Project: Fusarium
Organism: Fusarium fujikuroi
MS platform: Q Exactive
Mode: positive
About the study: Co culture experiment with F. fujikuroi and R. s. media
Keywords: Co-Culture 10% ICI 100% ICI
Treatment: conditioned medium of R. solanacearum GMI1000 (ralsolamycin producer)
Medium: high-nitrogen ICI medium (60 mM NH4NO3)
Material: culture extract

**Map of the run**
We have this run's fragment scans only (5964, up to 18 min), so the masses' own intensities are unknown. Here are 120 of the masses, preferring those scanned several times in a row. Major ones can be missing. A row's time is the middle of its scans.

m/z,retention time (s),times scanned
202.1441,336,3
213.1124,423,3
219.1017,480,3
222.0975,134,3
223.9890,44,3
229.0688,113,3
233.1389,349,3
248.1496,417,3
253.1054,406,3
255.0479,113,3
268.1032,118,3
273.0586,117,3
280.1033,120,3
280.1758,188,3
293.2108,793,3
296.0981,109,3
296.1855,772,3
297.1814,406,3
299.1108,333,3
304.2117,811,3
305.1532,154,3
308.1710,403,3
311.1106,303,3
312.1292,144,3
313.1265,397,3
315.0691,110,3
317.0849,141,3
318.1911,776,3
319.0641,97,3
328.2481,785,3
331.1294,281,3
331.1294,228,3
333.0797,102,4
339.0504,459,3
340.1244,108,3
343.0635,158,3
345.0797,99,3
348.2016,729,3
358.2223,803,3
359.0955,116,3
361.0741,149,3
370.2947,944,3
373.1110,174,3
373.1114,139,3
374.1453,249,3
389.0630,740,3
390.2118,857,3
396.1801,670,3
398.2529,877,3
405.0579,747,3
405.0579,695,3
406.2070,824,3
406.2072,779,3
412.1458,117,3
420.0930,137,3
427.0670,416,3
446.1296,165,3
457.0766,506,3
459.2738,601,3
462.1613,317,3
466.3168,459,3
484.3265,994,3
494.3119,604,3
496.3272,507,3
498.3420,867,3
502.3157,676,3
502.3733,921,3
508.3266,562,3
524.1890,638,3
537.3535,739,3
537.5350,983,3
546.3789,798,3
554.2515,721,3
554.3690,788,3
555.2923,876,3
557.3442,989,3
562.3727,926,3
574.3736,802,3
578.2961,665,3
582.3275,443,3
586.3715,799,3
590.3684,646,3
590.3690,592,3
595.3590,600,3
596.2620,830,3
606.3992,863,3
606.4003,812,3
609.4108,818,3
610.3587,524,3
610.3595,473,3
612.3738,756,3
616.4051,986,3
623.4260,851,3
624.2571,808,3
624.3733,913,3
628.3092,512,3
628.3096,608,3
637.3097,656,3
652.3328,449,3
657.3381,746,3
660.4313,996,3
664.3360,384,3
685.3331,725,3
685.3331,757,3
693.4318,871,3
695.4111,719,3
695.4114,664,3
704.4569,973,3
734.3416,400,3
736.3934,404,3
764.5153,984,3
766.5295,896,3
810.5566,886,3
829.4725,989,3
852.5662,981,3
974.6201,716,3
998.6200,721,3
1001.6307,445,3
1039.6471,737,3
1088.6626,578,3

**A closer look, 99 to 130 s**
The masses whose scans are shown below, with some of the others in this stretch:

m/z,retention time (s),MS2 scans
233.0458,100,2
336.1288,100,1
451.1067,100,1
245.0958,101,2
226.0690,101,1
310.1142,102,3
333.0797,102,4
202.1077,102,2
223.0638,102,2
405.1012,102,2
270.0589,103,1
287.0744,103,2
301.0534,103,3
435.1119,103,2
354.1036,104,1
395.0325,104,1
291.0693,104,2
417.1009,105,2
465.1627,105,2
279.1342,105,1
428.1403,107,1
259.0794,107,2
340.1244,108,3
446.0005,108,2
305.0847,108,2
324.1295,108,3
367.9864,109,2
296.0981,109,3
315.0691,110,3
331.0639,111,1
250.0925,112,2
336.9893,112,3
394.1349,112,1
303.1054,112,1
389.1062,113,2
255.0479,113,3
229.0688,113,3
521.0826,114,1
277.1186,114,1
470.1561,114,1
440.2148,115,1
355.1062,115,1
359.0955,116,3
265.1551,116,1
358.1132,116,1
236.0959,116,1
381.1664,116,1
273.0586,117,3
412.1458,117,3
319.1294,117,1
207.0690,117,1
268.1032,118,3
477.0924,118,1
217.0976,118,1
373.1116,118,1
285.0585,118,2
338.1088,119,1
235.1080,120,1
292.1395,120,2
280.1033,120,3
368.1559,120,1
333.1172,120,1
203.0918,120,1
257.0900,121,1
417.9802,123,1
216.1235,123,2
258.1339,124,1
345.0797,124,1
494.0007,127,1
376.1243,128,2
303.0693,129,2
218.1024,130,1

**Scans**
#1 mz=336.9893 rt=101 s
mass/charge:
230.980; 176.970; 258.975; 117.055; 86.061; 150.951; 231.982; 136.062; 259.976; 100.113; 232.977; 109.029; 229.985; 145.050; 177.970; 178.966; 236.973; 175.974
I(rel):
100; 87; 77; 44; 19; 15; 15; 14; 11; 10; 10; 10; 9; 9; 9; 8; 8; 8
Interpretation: Likely inorganic or metal-containing ion.

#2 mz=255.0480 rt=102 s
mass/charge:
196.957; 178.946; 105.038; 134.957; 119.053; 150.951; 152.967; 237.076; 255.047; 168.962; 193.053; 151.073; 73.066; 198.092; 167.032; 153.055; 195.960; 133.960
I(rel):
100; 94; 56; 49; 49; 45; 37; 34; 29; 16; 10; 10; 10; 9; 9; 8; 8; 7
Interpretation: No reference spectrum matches. No formula scored well.

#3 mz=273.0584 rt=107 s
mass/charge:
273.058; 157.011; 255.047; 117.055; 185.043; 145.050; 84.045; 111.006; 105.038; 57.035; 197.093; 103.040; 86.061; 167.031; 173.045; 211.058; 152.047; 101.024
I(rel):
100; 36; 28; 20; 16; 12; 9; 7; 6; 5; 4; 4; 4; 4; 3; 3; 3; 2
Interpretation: Likely formula C9H14O8 ([M+Na]+, ion C9H14NaO8+).
Fragment ions:
57.035 C3H5O+
101.024 C4H5O3+
103.040 C4H7O3+
111.006 C3H4NaO3+
117.055 C5H9O3+
145.050 C6H9O4+
157.011 C4H6NaO5+
167.031 C6H8NaO4+
173.045 C7H9O5+
185.043 C6H10NaO5+
211.058 C8H12NaO5+
255.047 C9H12NaO7+
273.058 C9H14NaO8+ precursor

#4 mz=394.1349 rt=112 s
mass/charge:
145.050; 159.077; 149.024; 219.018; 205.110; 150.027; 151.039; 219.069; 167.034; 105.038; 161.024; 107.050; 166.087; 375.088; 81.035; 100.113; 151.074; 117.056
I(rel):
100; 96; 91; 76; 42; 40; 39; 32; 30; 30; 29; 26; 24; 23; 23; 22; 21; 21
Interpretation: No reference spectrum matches. No formula scored well. By mass alone: 166.087 C9H12NO2+, 159.077 C6H11N2O3+, 117.056 C5H9O3+, 107.050 C7H7O+, 100.113 C6H14N+.

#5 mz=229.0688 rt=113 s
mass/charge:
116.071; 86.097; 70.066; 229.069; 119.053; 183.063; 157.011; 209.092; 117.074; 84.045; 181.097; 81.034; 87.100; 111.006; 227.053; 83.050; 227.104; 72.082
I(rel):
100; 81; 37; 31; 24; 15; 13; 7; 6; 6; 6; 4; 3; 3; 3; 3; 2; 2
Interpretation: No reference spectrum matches. No formula scored well. Neutral losses: CH2O2 to 183.063. By mass alone: 84.045 C4H6NO+.

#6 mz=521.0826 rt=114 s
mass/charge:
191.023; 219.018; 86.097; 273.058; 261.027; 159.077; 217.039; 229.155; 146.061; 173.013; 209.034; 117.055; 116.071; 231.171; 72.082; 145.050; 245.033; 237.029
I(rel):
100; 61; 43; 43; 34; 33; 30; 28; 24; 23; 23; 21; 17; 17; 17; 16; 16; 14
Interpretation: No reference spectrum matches. Formula candidates: C20H22N2NaO11S+, score 0.22. By mass alone: 159.077 C6H11N2O3+, 117.055 C5H9O3+, 116.071 C5H10NO2+, 86.097 C5H12N+.

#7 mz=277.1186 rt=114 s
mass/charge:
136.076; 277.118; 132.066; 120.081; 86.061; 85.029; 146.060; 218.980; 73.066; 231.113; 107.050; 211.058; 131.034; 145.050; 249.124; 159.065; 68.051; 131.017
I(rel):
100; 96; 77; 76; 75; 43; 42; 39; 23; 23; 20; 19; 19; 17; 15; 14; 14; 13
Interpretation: Likely formula C14H16N2O4 ([M+H]+, ion C14H17N2O4+).
Fragment ions:
68.051 C4H6N+
73.066 C4H9O+
85.029 C4H5O2+
86.061 C4H8NO+
107.050 C7H7O+
120.081 C8H10N+
131.034 C5H7O4+
132.066 C5H10NO3+
136.076 C8H10NO+
145.050 C6H9O4+
146.060 C9H8NO+
159.065 C7H11O4+
231.113 C13H15N2O2+
249.124 C13H17N2O3+
277.118 C14H17N2O4+ precursor
Ranked candidates for C14H16N2O4 [M+H]+:
cyclo(3-Hydroxy-Pro-Tyr), O=C1NC(Cc2ccc(O)cc2)C(=O)N2CC(O)CC12 (0.10)
not listed (0.90)

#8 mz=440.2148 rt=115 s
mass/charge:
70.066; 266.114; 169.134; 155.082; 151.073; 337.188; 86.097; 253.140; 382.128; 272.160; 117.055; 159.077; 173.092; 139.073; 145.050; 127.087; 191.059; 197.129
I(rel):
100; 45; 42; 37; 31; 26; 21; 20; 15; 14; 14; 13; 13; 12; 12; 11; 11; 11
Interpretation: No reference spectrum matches. No formula scored well. By mass alone: 173.092 C7H13N2O3+, 159.077 C6H11N2O3+, 127.087 C6H11N2O+, 117.055 C5H9O3+, 86.097 C5H12N+.

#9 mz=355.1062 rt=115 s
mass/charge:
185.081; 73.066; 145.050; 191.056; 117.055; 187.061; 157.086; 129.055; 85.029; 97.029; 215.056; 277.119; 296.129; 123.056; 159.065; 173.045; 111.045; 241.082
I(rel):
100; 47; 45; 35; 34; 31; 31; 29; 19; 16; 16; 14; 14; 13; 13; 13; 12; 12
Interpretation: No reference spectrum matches. No formula scored well. By mass alone: 129.055 C6H9O3+, 123.056 C6H7N2O+, 117.055 C5H9O3+, 111.045 C6H7O2+, 97.029 C5H5O2+, 85.029 C4H5O2+.

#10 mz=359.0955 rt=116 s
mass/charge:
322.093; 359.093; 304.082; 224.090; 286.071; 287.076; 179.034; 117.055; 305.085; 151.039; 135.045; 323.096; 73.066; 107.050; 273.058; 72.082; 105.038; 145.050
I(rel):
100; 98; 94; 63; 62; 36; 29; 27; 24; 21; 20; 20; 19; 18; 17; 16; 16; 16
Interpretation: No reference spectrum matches. No formula scored well. By mass alone: 117.055 C5H9O3+, 107.050 C7H7O+.

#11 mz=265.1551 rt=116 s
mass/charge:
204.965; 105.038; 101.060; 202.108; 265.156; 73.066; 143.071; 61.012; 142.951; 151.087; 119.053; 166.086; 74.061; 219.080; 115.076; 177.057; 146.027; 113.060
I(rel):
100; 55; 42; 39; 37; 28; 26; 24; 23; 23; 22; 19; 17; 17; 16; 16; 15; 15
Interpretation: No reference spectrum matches. No formula scored well. By mass alone: 115.076 C6H11O2+, 113.060 C6H9O2+, 101.060 C5H9O2+.

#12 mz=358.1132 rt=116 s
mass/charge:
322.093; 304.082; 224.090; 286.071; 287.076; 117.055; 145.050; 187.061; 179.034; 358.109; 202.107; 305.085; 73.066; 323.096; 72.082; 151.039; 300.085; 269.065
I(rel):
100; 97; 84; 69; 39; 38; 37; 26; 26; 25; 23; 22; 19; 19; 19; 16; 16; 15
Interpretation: Likely formula C15H19NO9 ([M+H]+, ion C15H20NO9+).
Fragment ions:
72.082 C4H10N+
73.066 C4H9O+
117.055 C5H9O3+
145.050 C6H9O4+
151.039 C8H7O3+
179.034 C9H7O4+
187.061 C8H11O5+
202.107 C9H16NO4+
286.071 C15H12NO5+
300.085 C13H16O8+•
304.082 C15H14NO6+
322.093 C15H16NO7+

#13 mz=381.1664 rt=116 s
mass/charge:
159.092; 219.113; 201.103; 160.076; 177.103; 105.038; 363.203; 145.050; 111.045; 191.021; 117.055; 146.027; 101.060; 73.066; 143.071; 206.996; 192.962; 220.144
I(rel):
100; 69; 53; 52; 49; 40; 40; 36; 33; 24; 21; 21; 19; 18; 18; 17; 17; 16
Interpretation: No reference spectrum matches. No formula scored well. By mass alone: 159.092 C10H11N2+, 117.055 C5H9O3+, 111.045 C6H7O2+, 101.060 C5H9O2+.

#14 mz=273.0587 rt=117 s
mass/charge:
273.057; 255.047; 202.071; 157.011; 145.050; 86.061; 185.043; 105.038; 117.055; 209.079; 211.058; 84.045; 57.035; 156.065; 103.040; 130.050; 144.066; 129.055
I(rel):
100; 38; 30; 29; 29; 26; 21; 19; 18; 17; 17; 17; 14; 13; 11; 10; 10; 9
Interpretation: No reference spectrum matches. No formula scored well. By mass alone: 130.050 C5H8NO3+, 129.055 C6H9O3+, 117.055 C5H9O3+, 103.040 C4H7O3+, 86.061 C4H8NO+, 84.045 C4H6NO+.

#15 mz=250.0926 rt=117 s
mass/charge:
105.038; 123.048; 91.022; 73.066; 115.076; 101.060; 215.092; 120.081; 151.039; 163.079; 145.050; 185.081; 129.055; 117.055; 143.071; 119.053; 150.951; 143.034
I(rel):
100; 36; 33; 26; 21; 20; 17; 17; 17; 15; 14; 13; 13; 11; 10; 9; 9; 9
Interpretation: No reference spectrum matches. Formula candidates: C10H20NO2S2+, score 0.08. By mass alone: 129.055 C6H9O3+, 117.055 C5H9O3+, 115.076 C6H11O2+, 101.060 C5H9O2+.

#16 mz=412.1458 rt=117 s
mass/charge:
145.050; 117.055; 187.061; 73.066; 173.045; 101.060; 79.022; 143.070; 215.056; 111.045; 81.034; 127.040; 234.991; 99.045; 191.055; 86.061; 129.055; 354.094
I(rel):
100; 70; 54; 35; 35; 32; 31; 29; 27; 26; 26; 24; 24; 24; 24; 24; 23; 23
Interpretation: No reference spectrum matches. No formula scored well. By mass alone: 129.055 C6H9O3+, 127.040 C6H7O3+, 117.055 C5H9O3+, 111.045 C6H7O2+, 101.060 C5H9O2+, 99.045 C5H7O2+, 86.061 C4H8NO+, 81.034 C5H5O+.

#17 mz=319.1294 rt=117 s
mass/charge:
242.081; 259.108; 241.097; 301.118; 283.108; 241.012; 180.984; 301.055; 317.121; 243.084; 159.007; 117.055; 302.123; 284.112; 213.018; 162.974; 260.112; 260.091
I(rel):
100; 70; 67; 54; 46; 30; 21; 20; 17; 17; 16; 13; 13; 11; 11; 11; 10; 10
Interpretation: Ion formula probably C16H19N2O5+.

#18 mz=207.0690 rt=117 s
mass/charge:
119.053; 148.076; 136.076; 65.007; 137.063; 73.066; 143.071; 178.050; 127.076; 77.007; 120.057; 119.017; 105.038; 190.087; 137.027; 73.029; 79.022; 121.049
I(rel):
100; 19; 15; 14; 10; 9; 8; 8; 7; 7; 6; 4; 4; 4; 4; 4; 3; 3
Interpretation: Ion formula probably C8H15O4S+.
Fragment ions:
65.007 CH5OS+
73.066 C4H9O+
77.007 C2H5OS+
105.038 C4H9OS+
119.017 C4H7O2S+
119.053 C5H11OS+
127.076 C7H11O2+
137.063 C5H13O2S+

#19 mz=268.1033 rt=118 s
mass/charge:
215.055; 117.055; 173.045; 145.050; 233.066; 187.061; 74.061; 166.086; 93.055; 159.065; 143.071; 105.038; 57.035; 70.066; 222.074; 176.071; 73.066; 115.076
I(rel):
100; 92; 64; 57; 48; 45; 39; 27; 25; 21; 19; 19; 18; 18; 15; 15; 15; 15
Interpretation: Appears at about the same time as scan 3, and the two masses fit one molecule, C9H14O8, as [M+Na]+ there and [M+NH4]+ here. From this scan alone: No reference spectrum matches. No formula scored well. By mass alone: 117.055 C5H9O3+, 93.055 C3H9O3+.

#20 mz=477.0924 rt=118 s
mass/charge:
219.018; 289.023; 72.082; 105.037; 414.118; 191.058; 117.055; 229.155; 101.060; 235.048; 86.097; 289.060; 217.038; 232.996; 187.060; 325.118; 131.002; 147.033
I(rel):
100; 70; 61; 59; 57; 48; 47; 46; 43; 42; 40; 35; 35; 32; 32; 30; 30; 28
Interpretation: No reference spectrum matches. No formula scored well. By mass alone: 117.055 C5H9O3+, 101.060 C5H9O2+, 86.097 C5H12N+.

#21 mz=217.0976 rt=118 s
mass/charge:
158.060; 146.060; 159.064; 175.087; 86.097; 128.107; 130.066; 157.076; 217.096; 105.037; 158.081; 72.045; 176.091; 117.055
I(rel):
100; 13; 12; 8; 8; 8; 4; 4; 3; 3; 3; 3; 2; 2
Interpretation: Ion formula C12H13N2O2+; adduct and structure open.
Fragment ions:
130.066 C9H8N+
146.060 C9H8NO+
158.060 C10H8NO+
175.087 C10H11N2O+
Ranked candidates:
Bacilsubteramide A, CC(=O)NCCC1(O)C(=O)Nc2ccccc21 as [M+H-H2O]+ (0.17)
CC(=O)NCC=C1C(=O)Nc2ccccc21 as [M+H]+ (in silico) (0.03)
not listed (0.80)

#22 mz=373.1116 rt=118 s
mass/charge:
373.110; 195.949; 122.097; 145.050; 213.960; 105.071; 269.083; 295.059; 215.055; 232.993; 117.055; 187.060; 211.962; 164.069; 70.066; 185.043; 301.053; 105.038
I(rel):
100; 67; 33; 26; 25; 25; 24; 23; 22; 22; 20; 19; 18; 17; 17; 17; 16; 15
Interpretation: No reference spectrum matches. No formula scored well. By mass alone: 122.097 C8H12N+, 117.055 C5H9O3+, 105.071 C8H9+.

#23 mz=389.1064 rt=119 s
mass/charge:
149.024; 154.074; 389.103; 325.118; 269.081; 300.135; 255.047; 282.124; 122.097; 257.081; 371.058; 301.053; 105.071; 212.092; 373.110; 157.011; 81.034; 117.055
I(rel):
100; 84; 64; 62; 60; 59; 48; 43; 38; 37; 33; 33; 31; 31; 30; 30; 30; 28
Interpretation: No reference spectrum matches. No formula scored well. By mass alone: 122.097 C8H12N+, 117.055 C5H9O3+, 105.071 C8H9+, 81.034 C5H5O+.

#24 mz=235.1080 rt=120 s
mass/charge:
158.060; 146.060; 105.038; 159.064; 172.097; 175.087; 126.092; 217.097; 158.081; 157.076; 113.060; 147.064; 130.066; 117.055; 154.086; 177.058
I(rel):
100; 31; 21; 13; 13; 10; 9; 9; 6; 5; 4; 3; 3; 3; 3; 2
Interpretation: [M+H]+ of C12H14N2O3; best candidate, uncertain: Bacilsubteramide A, CC(=O)NCCC1(O)C(=O)Nc2ccccc21.
Fragment ions:
126.092 C7H12NO+
146.060 C9H8NO+
157.076 C10H9N2+
158.060 C10H8NO+
158.081 C7H12NO3+
175.087 C10H11N2O+
217.097 C12H13N2O2+
Ranked candidates for C12H14N2O3 [M+H]+:
Bacilsubteramide A, CC(=O)NCCC1(O)C(=O)Nc2ccccc21 (0.69)
not listed (0.31)

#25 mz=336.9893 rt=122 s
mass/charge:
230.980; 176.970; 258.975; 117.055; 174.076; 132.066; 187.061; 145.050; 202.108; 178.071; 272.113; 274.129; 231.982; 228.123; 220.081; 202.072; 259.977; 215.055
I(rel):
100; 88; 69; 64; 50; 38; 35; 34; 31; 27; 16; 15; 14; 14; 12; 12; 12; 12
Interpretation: Likely inorganic or metal-containing ion. This scan alone may not settle the call.

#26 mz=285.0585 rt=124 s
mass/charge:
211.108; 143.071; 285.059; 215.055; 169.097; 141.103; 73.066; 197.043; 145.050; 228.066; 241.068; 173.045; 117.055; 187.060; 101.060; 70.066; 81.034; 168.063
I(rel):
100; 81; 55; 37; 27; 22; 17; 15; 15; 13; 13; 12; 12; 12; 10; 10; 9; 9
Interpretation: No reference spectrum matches. No formula scored well. By mass alone: 117.055 C5H9O3+, 101.060 C5H9O2+, 81.034 C5H5O+.

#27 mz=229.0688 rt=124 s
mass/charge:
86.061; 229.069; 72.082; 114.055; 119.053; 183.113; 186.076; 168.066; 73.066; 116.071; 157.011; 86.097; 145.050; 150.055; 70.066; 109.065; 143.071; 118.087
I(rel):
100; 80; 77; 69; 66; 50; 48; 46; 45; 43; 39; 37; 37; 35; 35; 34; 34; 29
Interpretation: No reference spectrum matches. No formula scored well. By mass alone: 86.061 C4H8NO+.

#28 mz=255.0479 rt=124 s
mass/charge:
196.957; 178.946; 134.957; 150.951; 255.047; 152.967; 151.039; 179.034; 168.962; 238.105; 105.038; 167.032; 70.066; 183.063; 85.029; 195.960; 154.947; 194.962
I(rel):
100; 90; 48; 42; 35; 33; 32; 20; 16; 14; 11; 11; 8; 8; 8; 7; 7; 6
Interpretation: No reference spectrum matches. No formula scored well. By mass alone: 85.029 C4H5O2+.

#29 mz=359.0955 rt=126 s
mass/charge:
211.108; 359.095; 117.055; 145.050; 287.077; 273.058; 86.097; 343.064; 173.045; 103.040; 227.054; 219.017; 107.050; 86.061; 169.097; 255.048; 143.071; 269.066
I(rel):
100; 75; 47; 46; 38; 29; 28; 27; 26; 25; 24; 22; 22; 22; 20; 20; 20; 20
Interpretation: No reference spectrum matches. No formula scored well. Neutral losses: C5H8O4 to 227.054. By mass alone: 117.055 C5H9O3+, 107.050 C7H7O+, 103.040 C4H7O3+, 86.097 C5H12N+.

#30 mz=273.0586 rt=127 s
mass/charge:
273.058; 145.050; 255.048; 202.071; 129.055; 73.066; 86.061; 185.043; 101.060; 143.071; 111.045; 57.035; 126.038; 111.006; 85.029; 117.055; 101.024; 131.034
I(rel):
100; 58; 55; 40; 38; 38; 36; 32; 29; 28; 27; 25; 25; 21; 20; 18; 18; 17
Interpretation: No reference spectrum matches. No formula scored well. Neutral losses: C6H10O5 to 111.006. By mass alone: 131.034 C5H7O4+, 129.055 C6H9O3+, 117.055 C5H9O3+, 111.045 C6H7O2+, 101.060 C5H9O2+, 101.024 C4H5O3+, 86.061 C4H8NO+, 85.029 C4H5O2+.

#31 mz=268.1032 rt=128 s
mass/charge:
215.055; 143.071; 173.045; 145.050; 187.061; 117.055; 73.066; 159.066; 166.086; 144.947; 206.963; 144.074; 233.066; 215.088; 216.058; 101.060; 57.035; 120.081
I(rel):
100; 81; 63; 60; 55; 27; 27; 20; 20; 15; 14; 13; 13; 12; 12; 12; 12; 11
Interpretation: This mass peaks at the same time as that of scan 3, and together they fit one molecule, C9H14O8, as [M+Na]+ there and [M+NH4]+ here. From this scan alone: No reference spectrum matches. No formula scored well. Neutral losses: H2O + NH3 to 233.066. By mass alone: 117.055 C5H9O3+, 101.060 C5H9O2+.

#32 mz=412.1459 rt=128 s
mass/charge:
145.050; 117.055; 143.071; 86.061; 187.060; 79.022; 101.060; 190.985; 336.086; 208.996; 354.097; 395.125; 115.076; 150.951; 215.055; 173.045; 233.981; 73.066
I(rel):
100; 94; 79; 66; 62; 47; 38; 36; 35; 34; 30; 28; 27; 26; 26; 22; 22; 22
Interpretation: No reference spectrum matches. No formula scored well. By mass alone: 117.055 C5H9O3+, 115.076 C6H11O2+, 101.060 C5H9O2+, 86.061 C4H8NO+.

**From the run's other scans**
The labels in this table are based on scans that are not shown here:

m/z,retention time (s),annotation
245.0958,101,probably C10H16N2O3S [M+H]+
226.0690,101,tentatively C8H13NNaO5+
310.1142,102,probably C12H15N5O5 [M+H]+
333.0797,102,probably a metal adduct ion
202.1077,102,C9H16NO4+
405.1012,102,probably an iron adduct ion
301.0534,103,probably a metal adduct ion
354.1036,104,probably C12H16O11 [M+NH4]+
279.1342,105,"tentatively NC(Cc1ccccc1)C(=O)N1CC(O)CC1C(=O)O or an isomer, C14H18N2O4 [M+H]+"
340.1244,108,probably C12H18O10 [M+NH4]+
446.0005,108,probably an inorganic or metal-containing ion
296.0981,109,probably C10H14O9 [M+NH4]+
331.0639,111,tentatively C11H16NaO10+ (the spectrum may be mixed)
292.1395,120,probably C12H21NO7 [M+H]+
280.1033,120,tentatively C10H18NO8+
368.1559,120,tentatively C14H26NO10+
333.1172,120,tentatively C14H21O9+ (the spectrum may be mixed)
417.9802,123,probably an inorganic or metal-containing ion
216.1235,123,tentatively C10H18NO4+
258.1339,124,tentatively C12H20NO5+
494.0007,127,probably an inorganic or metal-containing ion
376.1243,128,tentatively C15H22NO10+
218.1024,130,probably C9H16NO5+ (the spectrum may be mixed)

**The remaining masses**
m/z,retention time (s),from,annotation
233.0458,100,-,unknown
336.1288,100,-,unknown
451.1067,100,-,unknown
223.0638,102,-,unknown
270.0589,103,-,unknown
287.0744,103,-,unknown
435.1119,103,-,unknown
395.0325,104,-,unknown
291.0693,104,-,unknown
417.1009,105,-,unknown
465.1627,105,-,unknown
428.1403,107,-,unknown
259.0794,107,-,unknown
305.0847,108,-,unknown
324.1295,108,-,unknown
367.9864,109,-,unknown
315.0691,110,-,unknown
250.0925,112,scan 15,unknown
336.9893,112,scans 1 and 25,probably an inorganic or metal-containing ion
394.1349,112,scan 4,unknown
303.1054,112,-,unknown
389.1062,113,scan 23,unknown
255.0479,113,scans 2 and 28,unknown
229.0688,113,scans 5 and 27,unknown
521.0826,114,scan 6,unknown
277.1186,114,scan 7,probably C14H16N2O4 [M+H]+
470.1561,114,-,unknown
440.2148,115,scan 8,unknown
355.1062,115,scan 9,unknown
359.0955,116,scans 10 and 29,unknown
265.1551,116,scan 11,unknown
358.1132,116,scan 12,probably C15H19NO9 [M+H]+
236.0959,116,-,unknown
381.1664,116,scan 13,unknown
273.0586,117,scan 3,probably C9H14O8 [M+Na]+
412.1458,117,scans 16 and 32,unknown
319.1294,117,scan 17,tentatively C16H19N2O5+
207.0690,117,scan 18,tentatively C8H15O4S+
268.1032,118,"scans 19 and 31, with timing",probably [M+NH4]+ of the molecule that gives 273.0586 (C9H14O8)
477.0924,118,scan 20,unknown
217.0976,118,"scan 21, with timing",probably [M+H-H2O]+ of the molecule that gives 235.1080 (tentatively Bacilsubteramide A)
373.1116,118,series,"probably a PEG-type polymer or detergent, one of a series 44.026 Da apart in neutral mass"
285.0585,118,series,"probably a PEG-type polymer or detergent, one of a series 44.026 Da apart in neutral mass"
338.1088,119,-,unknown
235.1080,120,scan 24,"tentatively Bacilsubteramide A, C12H14N2O3 [M+H]+"
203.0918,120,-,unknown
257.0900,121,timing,probably [M+Na]+ of the molecule that gives 235.1080 (tentatively Bacilsubteramide A)
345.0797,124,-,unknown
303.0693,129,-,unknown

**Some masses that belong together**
- At 117 s, 2 masses probably come from one molecule, C9H14O8: 273.0586 [M+Na]+ and 268.1032 [M+NH4]+.
- At 120 s, 3 masses probably come from one molecule, tentatively Bacilsubteramide A (C12H14N2O3): 235.1080 [M+H]+, 257.0900 [M+Na]+ and 217.0976 [M+H-H2O]+.